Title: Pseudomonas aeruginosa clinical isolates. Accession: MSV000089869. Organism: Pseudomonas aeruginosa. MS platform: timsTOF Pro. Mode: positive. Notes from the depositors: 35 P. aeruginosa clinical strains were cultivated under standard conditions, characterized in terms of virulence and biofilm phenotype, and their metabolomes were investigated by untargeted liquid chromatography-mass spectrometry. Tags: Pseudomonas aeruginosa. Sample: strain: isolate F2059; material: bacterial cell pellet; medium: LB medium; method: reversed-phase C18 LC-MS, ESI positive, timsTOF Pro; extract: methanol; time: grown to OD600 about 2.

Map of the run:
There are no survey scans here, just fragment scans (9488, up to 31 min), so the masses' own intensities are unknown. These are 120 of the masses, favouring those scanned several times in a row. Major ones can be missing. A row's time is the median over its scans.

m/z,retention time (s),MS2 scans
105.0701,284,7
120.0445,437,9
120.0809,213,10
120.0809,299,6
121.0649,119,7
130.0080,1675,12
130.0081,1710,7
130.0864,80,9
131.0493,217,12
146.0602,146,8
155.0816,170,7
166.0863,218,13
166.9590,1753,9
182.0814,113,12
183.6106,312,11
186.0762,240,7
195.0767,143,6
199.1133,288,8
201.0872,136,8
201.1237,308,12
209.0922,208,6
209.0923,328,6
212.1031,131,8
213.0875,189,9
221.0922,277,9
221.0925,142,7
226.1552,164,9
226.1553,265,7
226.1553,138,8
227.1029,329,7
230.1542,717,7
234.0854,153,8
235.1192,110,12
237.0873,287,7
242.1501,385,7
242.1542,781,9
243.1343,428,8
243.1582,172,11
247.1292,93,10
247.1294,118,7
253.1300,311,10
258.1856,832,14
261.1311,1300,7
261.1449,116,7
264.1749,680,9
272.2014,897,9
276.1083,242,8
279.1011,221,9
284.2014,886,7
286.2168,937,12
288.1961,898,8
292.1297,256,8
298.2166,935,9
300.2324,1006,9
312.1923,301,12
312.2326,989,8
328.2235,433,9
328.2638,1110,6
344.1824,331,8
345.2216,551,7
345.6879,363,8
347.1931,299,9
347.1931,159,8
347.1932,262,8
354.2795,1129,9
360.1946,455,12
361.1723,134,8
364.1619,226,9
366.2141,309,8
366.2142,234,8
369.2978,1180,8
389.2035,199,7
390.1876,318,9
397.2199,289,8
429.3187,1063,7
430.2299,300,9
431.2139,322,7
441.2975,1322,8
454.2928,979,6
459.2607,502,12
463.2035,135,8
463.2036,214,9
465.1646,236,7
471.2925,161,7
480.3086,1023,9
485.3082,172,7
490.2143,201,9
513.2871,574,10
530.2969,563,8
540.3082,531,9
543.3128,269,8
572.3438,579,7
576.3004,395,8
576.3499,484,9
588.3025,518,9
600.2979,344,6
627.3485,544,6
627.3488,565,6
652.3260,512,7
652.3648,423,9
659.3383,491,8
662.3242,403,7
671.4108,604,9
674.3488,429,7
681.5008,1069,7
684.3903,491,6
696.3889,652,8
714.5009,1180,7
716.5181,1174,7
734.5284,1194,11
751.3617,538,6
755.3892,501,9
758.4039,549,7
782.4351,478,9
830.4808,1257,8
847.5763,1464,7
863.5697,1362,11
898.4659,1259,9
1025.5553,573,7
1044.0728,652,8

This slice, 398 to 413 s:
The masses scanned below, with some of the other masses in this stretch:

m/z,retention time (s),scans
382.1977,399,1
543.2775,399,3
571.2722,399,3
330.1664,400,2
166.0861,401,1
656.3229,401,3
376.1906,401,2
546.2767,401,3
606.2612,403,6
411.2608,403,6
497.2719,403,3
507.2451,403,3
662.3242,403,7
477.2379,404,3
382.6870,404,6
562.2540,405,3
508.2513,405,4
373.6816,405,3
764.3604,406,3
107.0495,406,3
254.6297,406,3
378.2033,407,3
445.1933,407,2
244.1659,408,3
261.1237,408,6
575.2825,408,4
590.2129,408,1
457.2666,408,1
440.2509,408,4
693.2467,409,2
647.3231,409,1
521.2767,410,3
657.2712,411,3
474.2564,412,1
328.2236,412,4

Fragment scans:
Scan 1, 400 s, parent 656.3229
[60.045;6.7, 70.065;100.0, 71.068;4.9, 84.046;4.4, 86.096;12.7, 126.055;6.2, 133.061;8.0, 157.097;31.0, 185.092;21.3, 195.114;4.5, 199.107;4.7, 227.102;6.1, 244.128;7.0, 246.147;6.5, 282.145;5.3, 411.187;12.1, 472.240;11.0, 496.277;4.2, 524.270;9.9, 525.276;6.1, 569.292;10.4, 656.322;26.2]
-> Tentatively CCC(C)C(NC(=O)C(CCC(=O)O)NC(=O)C1CCCN1C(=O)C1CCCN1C(=O)C(N)CO)C(=O)NC(CC(N)=O)C(=O)O or a related isomer (C28H45N7O11, [M+H]+). (p = 0.50).
Candidates for C28H45N7O11 [M+H]+, with the chance of each: 0.20 CCC(C)C(NC(=O)C(CCC(=O)O)NC(=O)C1CCCN1C(=O)C1CCCN1C(=O)C(N)CO)C(=O)NC(CC(N)=O)C(=O)O | 0.80 something else
Peak formulas, by exact mass: 656.322: precursor | 569.292: C25H41N6O9+ (C3H5NO2 lost) | 472.240: C20H34N5O8+ | 282.145: C13H20N3O4+ | 246.147: C11H16N7+ | 227.102: C10H15N2O4+ | 195.114: C10H15N2O2+ | 185.092: C8H13N2O3+ | 157.097: C7H13N2O2+ | 133.061: C4H9N2O3+ | 126.055: C6H8NO2+ | 86.096: C5H12N+ | 70.065: C4H8N+ | 60.045: C2H6NO+

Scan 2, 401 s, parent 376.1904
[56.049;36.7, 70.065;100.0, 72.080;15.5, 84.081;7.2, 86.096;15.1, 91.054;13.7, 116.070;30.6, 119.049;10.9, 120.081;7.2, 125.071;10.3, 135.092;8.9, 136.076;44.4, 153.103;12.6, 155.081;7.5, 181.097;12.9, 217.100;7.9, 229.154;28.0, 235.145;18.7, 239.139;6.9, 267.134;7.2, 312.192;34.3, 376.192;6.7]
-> C16H30N3O5S+; most likely C16H29N3O5S as [M+H]+. No structure assigned. (p = 0.80).
Peak formulas, by exact mass: 376.192: precursor | 312.192: C15H26N3O4+ (CH4OS lost) | 267.134: C13H19N2O4+ | 239.139: C12H19N2O3+ | 235.145: C13H19N2O2+ | 229.154: C11H21N2O3+ | 181.097: C9H13N2O2+ | 155.081: C7H11N2O2+ | 153.103: C8H13N2O+ | 136.076: C8H10NO+ | 135.092: C8H11N2+ | 125.071: C6H9N2O+ | 120.081: C8H10N+ | 119.049: C8H7O+ | 116.070: C5H10NO2+ | 91.054: C7H7+ | 86.096: C5H12N+ | 84.081: C5H10N+ | 72.080: C4H10N+ | 70.065: C4H8N+ | 56.049: C3H6N+

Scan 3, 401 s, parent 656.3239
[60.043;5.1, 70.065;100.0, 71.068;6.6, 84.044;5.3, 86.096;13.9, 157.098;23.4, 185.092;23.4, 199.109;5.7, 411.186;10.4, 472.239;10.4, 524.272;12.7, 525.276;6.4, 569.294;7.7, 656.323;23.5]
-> Tentatively CCC(C)C(NC(=O)C(CCC(=O)O)NC(=O)C1CCCN1C(=O)C1CCCN1C(=O)C(N)CO)C(=O)NC(CC(N)=O)C(=O)O or a related isomer (C28H45N7O11, [M+H]+). (p = 0.51). Likely class: Polypeptides.
Candidates for C28H45N7O11 [M+H]+, with the chance of each: 0.20 CCC(C)C(NC(=O)C(CCC(=O)O)NC(=O)C1CCCN1C(=O)C1CCCN1C(=O)C(N)CO)C(=O)NC(CC(N)=O)C(=O)O | 0.80 something else
Peak formulas, by exact mass: 656.323: precursor | 569.294: C25H41N6O9+ (C3H5NO2 lost) | 524.272: C24H38N5O8+ | 472.239: C20H34N5O8+ | 199.109: C9H15N2O3+ | 185.092: C8H13N2O3+ | 157.098: C7H13N2O2+ | 86.096: C5H12N+ | 84.044: C4H6NO+ | 70.065: C4H8N+

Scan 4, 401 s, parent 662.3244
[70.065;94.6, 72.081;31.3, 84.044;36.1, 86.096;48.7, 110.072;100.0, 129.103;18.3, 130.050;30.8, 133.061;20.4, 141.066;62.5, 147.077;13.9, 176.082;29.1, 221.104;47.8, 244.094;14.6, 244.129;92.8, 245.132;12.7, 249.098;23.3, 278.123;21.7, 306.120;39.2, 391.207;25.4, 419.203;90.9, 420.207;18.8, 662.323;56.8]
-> Tentative composition C29H44N9O9+. (p = 0.80).
Peak formulas, by exact mass: 391.207: C17H31N2O8+ | 278.123: C11H20NO7+ | 249.098: C11H13N4O3+ | 244.129: C10H18N3O4+ | 221.104: C10H13N4O2+ | 176.082: C9H10N3O+ | 147.077: C5H11N2O3+ | 141.066: C6H9N2O2+ | 133.061: C4H9N2O3+ | 130.050: C5H8NO3+ | 129.103: C6H13N2O+ | 110.072: C5H8N3+ | 86.096: C5H12N+ | 84.044: C4H6NO+ | 72.081: C4H10N+ | 70.065: C4H8N+

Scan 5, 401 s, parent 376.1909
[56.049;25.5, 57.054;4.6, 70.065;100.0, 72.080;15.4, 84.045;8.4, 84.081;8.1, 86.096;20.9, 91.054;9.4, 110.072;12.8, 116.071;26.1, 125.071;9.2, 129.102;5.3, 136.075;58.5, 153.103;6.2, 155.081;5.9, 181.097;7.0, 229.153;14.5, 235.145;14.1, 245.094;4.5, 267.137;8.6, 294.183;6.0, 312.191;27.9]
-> C16H30N3O5S+; most likely C16H29N3O5S as [M+H]+. No structure assigned. (p = 0.80).
Peak formulas, by exact mass: 312.191: C15H26N3O4+ (CH4OS lost) | 294.183: C15H24N3O3+ | 267.137: C10H23N2O4S+ | 235.145: C13H19N2O2+ | 181.097: C9H13N2O2+ | 155.081: C7H11N2O2+ | 153.103: C8H13N2O+ | 136.075: C8H10NO+ | 129.102: C6H13N2O+ | 125.071: C6H9N2O+ | 116.071: C5H10NO2+ | 110.072: C5H8N3+ | 91.054: C7H7+ | 86.096: C5H12N+ | 84.081: C5H10N+ | 84.045: C4H6NO+ | 72.080: C4H10N+ | 70.065: C4H8N+ | 56.049: C3H6N+

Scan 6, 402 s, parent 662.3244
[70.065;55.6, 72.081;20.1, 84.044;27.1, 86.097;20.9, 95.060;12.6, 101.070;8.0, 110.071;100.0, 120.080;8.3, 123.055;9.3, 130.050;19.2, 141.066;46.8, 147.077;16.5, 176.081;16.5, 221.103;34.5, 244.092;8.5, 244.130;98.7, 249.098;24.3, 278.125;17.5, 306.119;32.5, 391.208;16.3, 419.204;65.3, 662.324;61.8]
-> Tentative composition C29H44N9O9+. (p = 0.80).
Peak formulas, by exact mass: 662.324: precursor | 244.130: C10H18N3O4+ | 176.081: C9H10N3O+ | 147.077: C5H11N2O3+ | 141.066: C6H9N2O2+ | 130.050: C5H8NO3+ | 123.055: C6H7N2O+ | 110.071: C5H8N3+ | 101.070: C4H9N2O+ | 95.060: C5H7N2+ | 86.097: C5H12N+ | 84.044: C4H6NO+ | 72.081: C4H10N+ | 70.065: C4H8N+

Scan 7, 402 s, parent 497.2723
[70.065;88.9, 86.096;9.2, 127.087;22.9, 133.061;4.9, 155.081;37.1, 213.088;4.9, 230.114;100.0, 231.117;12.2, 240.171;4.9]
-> Tentatively CCC(C)C(NC(=O)C1CCCN1C(=O)CN)C(=O)N1CCCC1C(=O)NC(CC(N)=O)C(=O)O or a related isomer (C22H36N6O7, [M+H]+). (p = 0.52). Likely class: Polypeptides.
Candidates for C22H36N6O7 [M+H]+, with the chance of each: 0.20 CCC(C)C(NC(=O)C1CCCN1C(=O)CN)C(=O)N1CCCC1C(=O)NC(CC(N)=O)C(=O)O | 0.06 CC(C)CC(NC(=O)C1CCCN1C(=O)CN)C(=O)N1CCCC1C(=O)NC(CC(N)=O)C(=O)O (in silico) | 0.74 something else
Peak formulas, by exact mass: 240.171: C12H22N3O2+ | 230.114: C9H16N3O4+ | 213.088: C10H9N6+ | 155.081: C7H11N2O2+ | 133.061: C4H9N2O3+ | 127.087: C6H11N2O+ | 86.096: C5H12N+ | 70.065: C4H8N+

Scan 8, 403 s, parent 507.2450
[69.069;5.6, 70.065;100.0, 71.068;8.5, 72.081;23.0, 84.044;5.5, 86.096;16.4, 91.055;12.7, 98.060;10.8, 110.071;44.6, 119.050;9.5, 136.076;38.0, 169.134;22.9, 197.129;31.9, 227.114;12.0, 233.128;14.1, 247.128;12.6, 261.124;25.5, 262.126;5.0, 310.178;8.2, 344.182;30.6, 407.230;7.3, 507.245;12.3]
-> C24H35N4O8+; most likely C24H34N4O8 as [M+H]+. No structure assigned. (p = 0.99). Likely class: Polypeptides.
Candidates for C24H34N4O8 [M+H]+, with the chance of each: 0.13 CC(C)C(NC(=O)C1CCCN1C(=O)C(N)Cc1ccc(O)cc1)C(=O)NC(CCC(=O)O)C(=O)O (in silico) | 0.87 something else
Peak formulas, by exact mass: 507.245: precursor | 407.230: C20H31N4O5+ | 344.182: C15H26N3O6+ | 261.124: C14H17N2O3+ | 247.128: C10H19N2O5+ | 233.128: C13H17N2O2+ | 197.129: C10H17N2O2+ | 169.134: C9H17N2O+ | 136.076: C8H10NO+ | 119.050: C8H7O+ | 110.071: C5H8N3+ | 98.060: C5H8NO+ | 91.055: C7H7+ | 86.096: C5H12N+ | 84.044: C4H6NO+ | 72.081: C4H10N+ | 70.065: C4H8N+ | 69.069: C5H9+

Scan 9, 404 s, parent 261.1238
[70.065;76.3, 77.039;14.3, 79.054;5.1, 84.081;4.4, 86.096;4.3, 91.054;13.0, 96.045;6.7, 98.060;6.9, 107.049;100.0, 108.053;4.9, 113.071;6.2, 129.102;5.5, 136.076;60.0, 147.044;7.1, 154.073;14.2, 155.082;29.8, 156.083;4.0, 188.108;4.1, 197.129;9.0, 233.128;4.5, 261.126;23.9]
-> Formula C14H16N2O3, ion [M+H]+. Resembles cyclo(tyrosyl-prolyl) (O=C1C(Cc2ccc(O)cc2)N=C(O)C2CCCN12) but not peak for peak; possibly an isomer.
Peak formulas, by exact mass: 261.126: precursor | 188.108: C12H14NO+ (C2H3NO2 lost) | 155.082: C7H11N2O2+ | 154.073: C7H10N2O2+• | 147.044: C9H7O2+ | 136.076: C8H10NO+ | 113.071: C5H9N2O+ | 107.049: C7H7O+ | 98.060: C5H8NO+ | 91.054: C7H7+ | 79.054: C6H7+ | 70.065: C4H8N+

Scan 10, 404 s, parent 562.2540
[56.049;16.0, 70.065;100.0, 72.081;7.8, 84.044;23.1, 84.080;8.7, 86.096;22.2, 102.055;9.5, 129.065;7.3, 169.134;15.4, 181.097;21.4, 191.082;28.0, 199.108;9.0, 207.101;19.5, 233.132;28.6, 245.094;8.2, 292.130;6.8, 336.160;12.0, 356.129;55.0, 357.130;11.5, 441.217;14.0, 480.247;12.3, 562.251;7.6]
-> C23H40N5O9S+; most likely C23H39N5O9S as [M+H]+. No structure assigned. (p = 0.94). Likely class: Polypeptides.
Peak formulas, by exact mass: 562.251: precursor | 480.247: C22H34N5O7+ | 356.129: C15H22N3O5S+ | 292.130: C14H18N3O4+ | 207.101: C10H13N3O2+• | 199.108: C9H15N2O3+ | 191.082: C10H11N2O2+ | 181.097: C9H13N2O2+ | 169.134: C9H17N2O+ | 102.055: C4H8NO2+ | 86.096: C5H12N+ | 84.080: C5H10N+ | 84.044: C4H6NO+ | 72.081: C4H10N+ | 70.065: C4H8N+ | 56.049: C3H6N+

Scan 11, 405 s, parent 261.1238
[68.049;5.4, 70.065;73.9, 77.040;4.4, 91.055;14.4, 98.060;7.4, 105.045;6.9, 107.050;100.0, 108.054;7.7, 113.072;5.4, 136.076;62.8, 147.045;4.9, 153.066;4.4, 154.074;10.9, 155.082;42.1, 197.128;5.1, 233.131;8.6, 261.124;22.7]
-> [M+H]+, C14H16N2O3, O=C1C(Cc2ccc(O)cc2)N=C(O)C2CCCN12, cyclo(tyrosyl-prolyl) [level 2] A positional isomer or stereoisomer could give the same spectrum. (Organic acids and derivatives > Carboxylic acids and derivatives).
Peak formulas, by exact mass: 261.124: precursor | 155.082: C7H11N2O2+ | 154.074: C7H10N2O2+• | 153.066: C7H9N2O2+ | 147.045: C9H7O2+ | 136.076: C8H10NO+ tyrosine immonium | 107.050: C7H7O+ hydroxybenzyl | 105.045: C6H5N2+ | 98.060: C5H8NO+ | 70.065: C4H8N+ pyrrolinium (proline/pyrrolidine immonium)

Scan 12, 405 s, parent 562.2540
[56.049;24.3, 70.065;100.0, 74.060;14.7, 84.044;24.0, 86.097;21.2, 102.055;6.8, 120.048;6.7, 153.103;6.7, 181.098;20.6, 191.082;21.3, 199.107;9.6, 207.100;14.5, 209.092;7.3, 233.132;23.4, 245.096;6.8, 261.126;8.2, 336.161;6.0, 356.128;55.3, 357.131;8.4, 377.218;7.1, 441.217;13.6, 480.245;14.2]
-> C23H40N5O9S+; most likely C23H39N5O9S as [M+H]+. No structure assigned. (p = 0.95). Likely class: Polypeptides.
Peak formulas, by exact mass: 480.245: C22H34N5O7+ | 356.128: C15H22N3O5S+ | 209.092: C10H13N2O3+ | 207.100: C10H13N3O2+• | 199.107: C9H15N2O3+ | 191.082: C10H11N2O2+ | 181.098: C9H13N2O2+ | 153.103: C8H13N2O+ | 120.048: C4H10NOS+ | 102.055: C4H8NO2+ | 86.097: C5H12N+ | 84.044: C4H6NO+ | 74.060: C3H8NO+ | 70.065: C4H8N+ | 56.049: C3H6N+

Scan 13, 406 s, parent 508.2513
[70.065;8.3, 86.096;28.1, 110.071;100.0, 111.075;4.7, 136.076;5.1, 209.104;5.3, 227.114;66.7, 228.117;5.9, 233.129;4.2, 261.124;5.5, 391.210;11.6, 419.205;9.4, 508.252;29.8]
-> C22H34N7O7+; most likely C22H33N7O7 as [M+H]+. No structure assigned. (p = 0.94).
Candidates for C22H33N7O7 [M+H]+, with the chance of each: 0.21 CCC(C)C(NC(=O)CNC(=O)C1CCC(=O)N1)C(=O)NC(Cc1cnc[nH]1)C(=O)NC(C)C(=O)O (in silico) | 0.79 something else
Peak formulas, by exact mass: 508.252: precursor | 419.205: C19H27N6O5+ (C3H7NO2 lost) | 261.124: C14H17N2O3+ | 233.129: C13H17N2O2+ | 227.114: C9H15N4O3+ | 209.104: C9H13N4O2+ | 136.076: C8H10NO+ | 110.071: C5H8N3+ | 86.096: C5H12N+ | 70.065: C4H8N+

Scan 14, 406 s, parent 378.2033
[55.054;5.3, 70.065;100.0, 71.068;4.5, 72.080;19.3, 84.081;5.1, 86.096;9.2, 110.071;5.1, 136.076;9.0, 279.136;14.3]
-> C19H28N3O5+; most likely C19H27N3O5 as [M+H]+. No structure assigned. (p = 0.96).
Peak formulas, by exact mass: 279.136: C17H17N3O+• | 136.076: C8H10NO+ | 110.071: C5H8N3+ | 86.096: C5H12N+ | 84.081: C5H10N+ | 72.080: C4H10N+ | 70.065: C4H8N+ | 55.054: C4H7+

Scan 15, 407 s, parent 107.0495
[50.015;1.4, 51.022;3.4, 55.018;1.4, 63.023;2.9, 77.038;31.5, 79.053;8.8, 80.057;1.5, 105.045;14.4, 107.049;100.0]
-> Ion formula C7H7O+; adduct and structure open. May be an in-source fragment. (p = 1.00).
Peak formulas, by exact mass: 77.038: C6H5+ (CH2O lost) | 63.023: C5H3+ (C2H4O lost) | 55.018: C3H3O+ (C4H4 lost) | 51.022: C4H3+ (C3H4O lost)

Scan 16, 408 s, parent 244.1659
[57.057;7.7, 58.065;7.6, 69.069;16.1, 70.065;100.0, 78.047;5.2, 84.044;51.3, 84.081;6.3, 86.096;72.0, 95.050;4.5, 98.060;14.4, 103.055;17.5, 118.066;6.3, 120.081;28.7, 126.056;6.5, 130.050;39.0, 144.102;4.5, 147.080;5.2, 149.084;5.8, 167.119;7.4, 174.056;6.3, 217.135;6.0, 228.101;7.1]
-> Tentative composition C11H22N3O3+. (p = 0.63).
Peak formulas, by exact mass: 167.119: C9H15N2O+ (C2H7NO2 lost) | 147.080: C10H11O+ | 144.102: C7H14NO2+ | 130.050: C5H8NO3+ | 120.081: C8H10N+ | 118.066: C8H8N+ | 103.055: C8H7+ | 98.060: C5H8NO+ | 95.050: C6H7O+ | 86.096: C5H12N+ | 84.081: C5H10N+ | 84.044: C4H6NO+ | 70.065: C4H8N+ | 58.065: C3H8N+

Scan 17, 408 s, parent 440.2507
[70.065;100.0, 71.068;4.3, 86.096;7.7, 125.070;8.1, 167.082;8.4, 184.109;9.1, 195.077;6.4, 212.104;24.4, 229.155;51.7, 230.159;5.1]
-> C20H34N5O6+; most likely C20H33N5O6 as [M+H]+. No structure assigned. (p = 0.99).
Peak formulas, by exact mass: 229.155: C11H21N2O3+ | 212.104: C9H14N3O3+ | 195.077: C9H11N2O3+ | 184.109: C8H14N3O2+ | 167.082: C8H11N2O2+ | 125.070: C6H9N2O+ | 86.096: C5H12N+ | 70.065: C4H8N+

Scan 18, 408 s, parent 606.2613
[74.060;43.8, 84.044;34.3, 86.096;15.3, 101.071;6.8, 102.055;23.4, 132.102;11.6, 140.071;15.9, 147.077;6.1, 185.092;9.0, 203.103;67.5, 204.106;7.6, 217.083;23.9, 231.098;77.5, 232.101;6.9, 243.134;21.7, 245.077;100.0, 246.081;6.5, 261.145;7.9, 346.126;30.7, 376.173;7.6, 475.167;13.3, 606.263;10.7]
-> C24H40N5O13+; most likely C24H39N5O13 as [M+H]+. No structure assigned. (p = 0.95). Likely class: Carboxylic acids and derivatives.
Peak formulas, by exact mass: 606.263: precursor | 475.167: C18H27N4O11+ | 376.173: C15H26N3O8+ | 346.126: C13H20N3O8+ | 261.145: C11H21N2O5+ | 245.077: C9H13N2O6+ | 243.134: C11H19N2O4+ | 231.098: C9H15N2O5+ | 217.083: C8H13N2O5+ | 203.103: C8H15N2O4+ | 185.092: C8H13N2O3+ | 147.077: C5H11N2O3+ | 140.071: C7H10NO2+ | 132.102: C6H14NO2+ | 102.055: C4H8NO2+ | 101.071: C4H9N2O+ | 86.096: C5H12N+ | 84.044: C4H6NO+ | 74.060: C3H8NO+

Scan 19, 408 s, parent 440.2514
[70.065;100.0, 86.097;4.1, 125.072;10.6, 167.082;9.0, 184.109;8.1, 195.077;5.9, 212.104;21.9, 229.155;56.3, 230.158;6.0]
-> C20H34N5O6+; most likely C20H33N5O6 as [M+H]+. No structure assigned. (p = 1.00).
Peak formulas, by exact mass: 229.155: C11H21N2O3+ | 212.104: C9H14N3O3+ | 195.077: C9H11N2O3+ | 184.109: C8H14N3O2+ | 167.082: C8H11N2O2+ | 125.072: C6H9N2O+ | 86.097: C5H12N+ | 70.065: C4H8N+

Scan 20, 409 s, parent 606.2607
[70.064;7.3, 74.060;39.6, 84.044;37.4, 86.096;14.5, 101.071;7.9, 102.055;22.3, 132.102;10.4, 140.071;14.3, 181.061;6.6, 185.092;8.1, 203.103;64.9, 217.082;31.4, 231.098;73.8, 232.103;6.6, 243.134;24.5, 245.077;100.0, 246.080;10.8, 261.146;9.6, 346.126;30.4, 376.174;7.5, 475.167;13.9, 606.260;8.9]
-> C24H40N5O13+; most likely C24H39N5O13 as [M+H]+. No structure assigned. (p = 0.95). Likely class: Carboxylic acids and derivatives.
Peak formulas, by exact mass: 606.260: precursor | 475.167: C18H27N4O11+ | 346.126: C13H20N3O8+ | 261.146: C11H21N2O5+ | 245.077: C9H13N2O6+ | 243.134: C11H19N2O4+ | 231.098: C9H15N2O5+ | 217.082: C8H13N2O5+ | 203.103: C8H15N2O4+ | 185.092: C8H13N2O3+ | 181.061: C8H9N2O3+ | 140.071: C7H10NO2+ | 132.102: C6H14NO2+ | 102.055: C4H8NO2+ | 101.071: C4H9N2O+ | 86.096: C5H12N+ | 84.044: C4H6NO+ | 74.060: C3H8NO+ | 70.064: C4H8N+

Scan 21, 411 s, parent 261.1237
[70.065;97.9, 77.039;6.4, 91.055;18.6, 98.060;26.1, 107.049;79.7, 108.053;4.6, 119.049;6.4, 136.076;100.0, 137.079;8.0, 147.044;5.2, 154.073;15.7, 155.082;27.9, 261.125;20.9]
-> Putatively cyclo(tyrosyl-prolyl) (C14H16N2O3, [M+H]+): O=C1C(Cc2ccc(O)cc2)N=C(O)C2CCCN12.
Peak formulas, by exact mass: 261.125: precursor | 155.082: C7H11N2O2+ | 154.073: C7H10N2O2+• | 147.044: C9H7O2+ | 136.076: C8H10NO+ tyrosine immonium | 119.049: C8H7O+ | 107.049: C7H7O+ hydroxybenzyl | 98.060: C5H8NO+ | 70.065: C4H8N+ pyrrolinium (proline/pyrrolidine immonium)

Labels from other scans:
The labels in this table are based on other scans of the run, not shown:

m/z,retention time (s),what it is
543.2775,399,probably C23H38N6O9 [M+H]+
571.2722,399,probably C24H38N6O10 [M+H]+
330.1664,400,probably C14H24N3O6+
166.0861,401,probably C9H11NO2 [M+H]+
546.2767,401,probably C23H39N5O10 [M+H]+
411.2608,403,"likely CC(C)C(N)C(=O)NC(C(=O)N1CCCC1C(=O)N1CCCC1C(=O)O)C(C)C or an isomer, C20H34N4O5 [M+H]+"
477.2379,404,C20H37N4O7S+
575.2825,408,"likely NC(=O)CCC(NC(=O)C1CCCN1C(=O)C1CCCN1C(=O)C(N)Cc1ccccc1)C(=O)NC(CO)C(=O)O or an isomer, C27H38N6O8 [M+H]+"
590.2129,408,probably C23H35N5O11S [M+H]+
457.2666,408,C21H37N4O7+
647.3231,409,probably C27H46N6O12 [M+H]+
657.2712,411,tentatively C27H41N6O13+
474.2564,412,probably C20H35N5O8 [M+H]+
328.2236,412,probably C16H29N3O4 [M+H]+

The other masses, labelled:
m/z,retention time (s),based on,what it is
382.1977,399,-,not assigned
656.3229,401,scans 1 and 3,"tentatively CCC(C)C(NC(=O)C(CCC(=O)O)NC(=O)C1CCCN1C(=O)C1CCCN1C(=O)C(N)CO)C(=O)NC(CC(N)=O)C(=O)O or an isomer, C28H45N7O11 [M+H]+"
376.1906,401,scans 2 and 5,probably C16H29N3O5S [M+H]+
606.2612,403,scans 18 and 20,probably C24H39N5O13 [M+H]+
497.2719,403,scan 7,"tentatively CCC(C)C(NC(=O)C1CCCN1C(=O)CN)C(=O)N1CCCC1C(=O)NC(CC(N)=O)C(=O)O or an isomer, C22H36N6O7 [M+H]+"
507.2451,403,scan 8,probably C24H34N4O8 [M+H]+
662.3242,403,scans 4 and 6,tentatively C29H44N9O9+
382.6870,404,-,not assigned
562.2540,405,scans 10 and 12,probably C23H39N5O9S [M+H]+
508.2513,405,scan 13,probably C22H33N7O7 [M+H]+
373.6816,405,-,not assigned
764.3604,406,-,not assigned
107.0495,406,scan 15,C7H7O+
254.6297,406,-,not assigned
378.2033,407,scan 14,probably C19H27N3O5 [M+H]+
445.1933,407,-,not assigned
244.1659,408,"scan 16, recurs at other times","tentatively C11H22N3O3+ (perhaps background, or a peak's tail)"
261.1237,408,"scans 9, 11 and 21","putatively cyclo(tyrosyl-prolyl), C14H16N2O3 [M+H]+"
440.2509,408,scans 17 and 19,probably C20H33N5O6 [M+H]+
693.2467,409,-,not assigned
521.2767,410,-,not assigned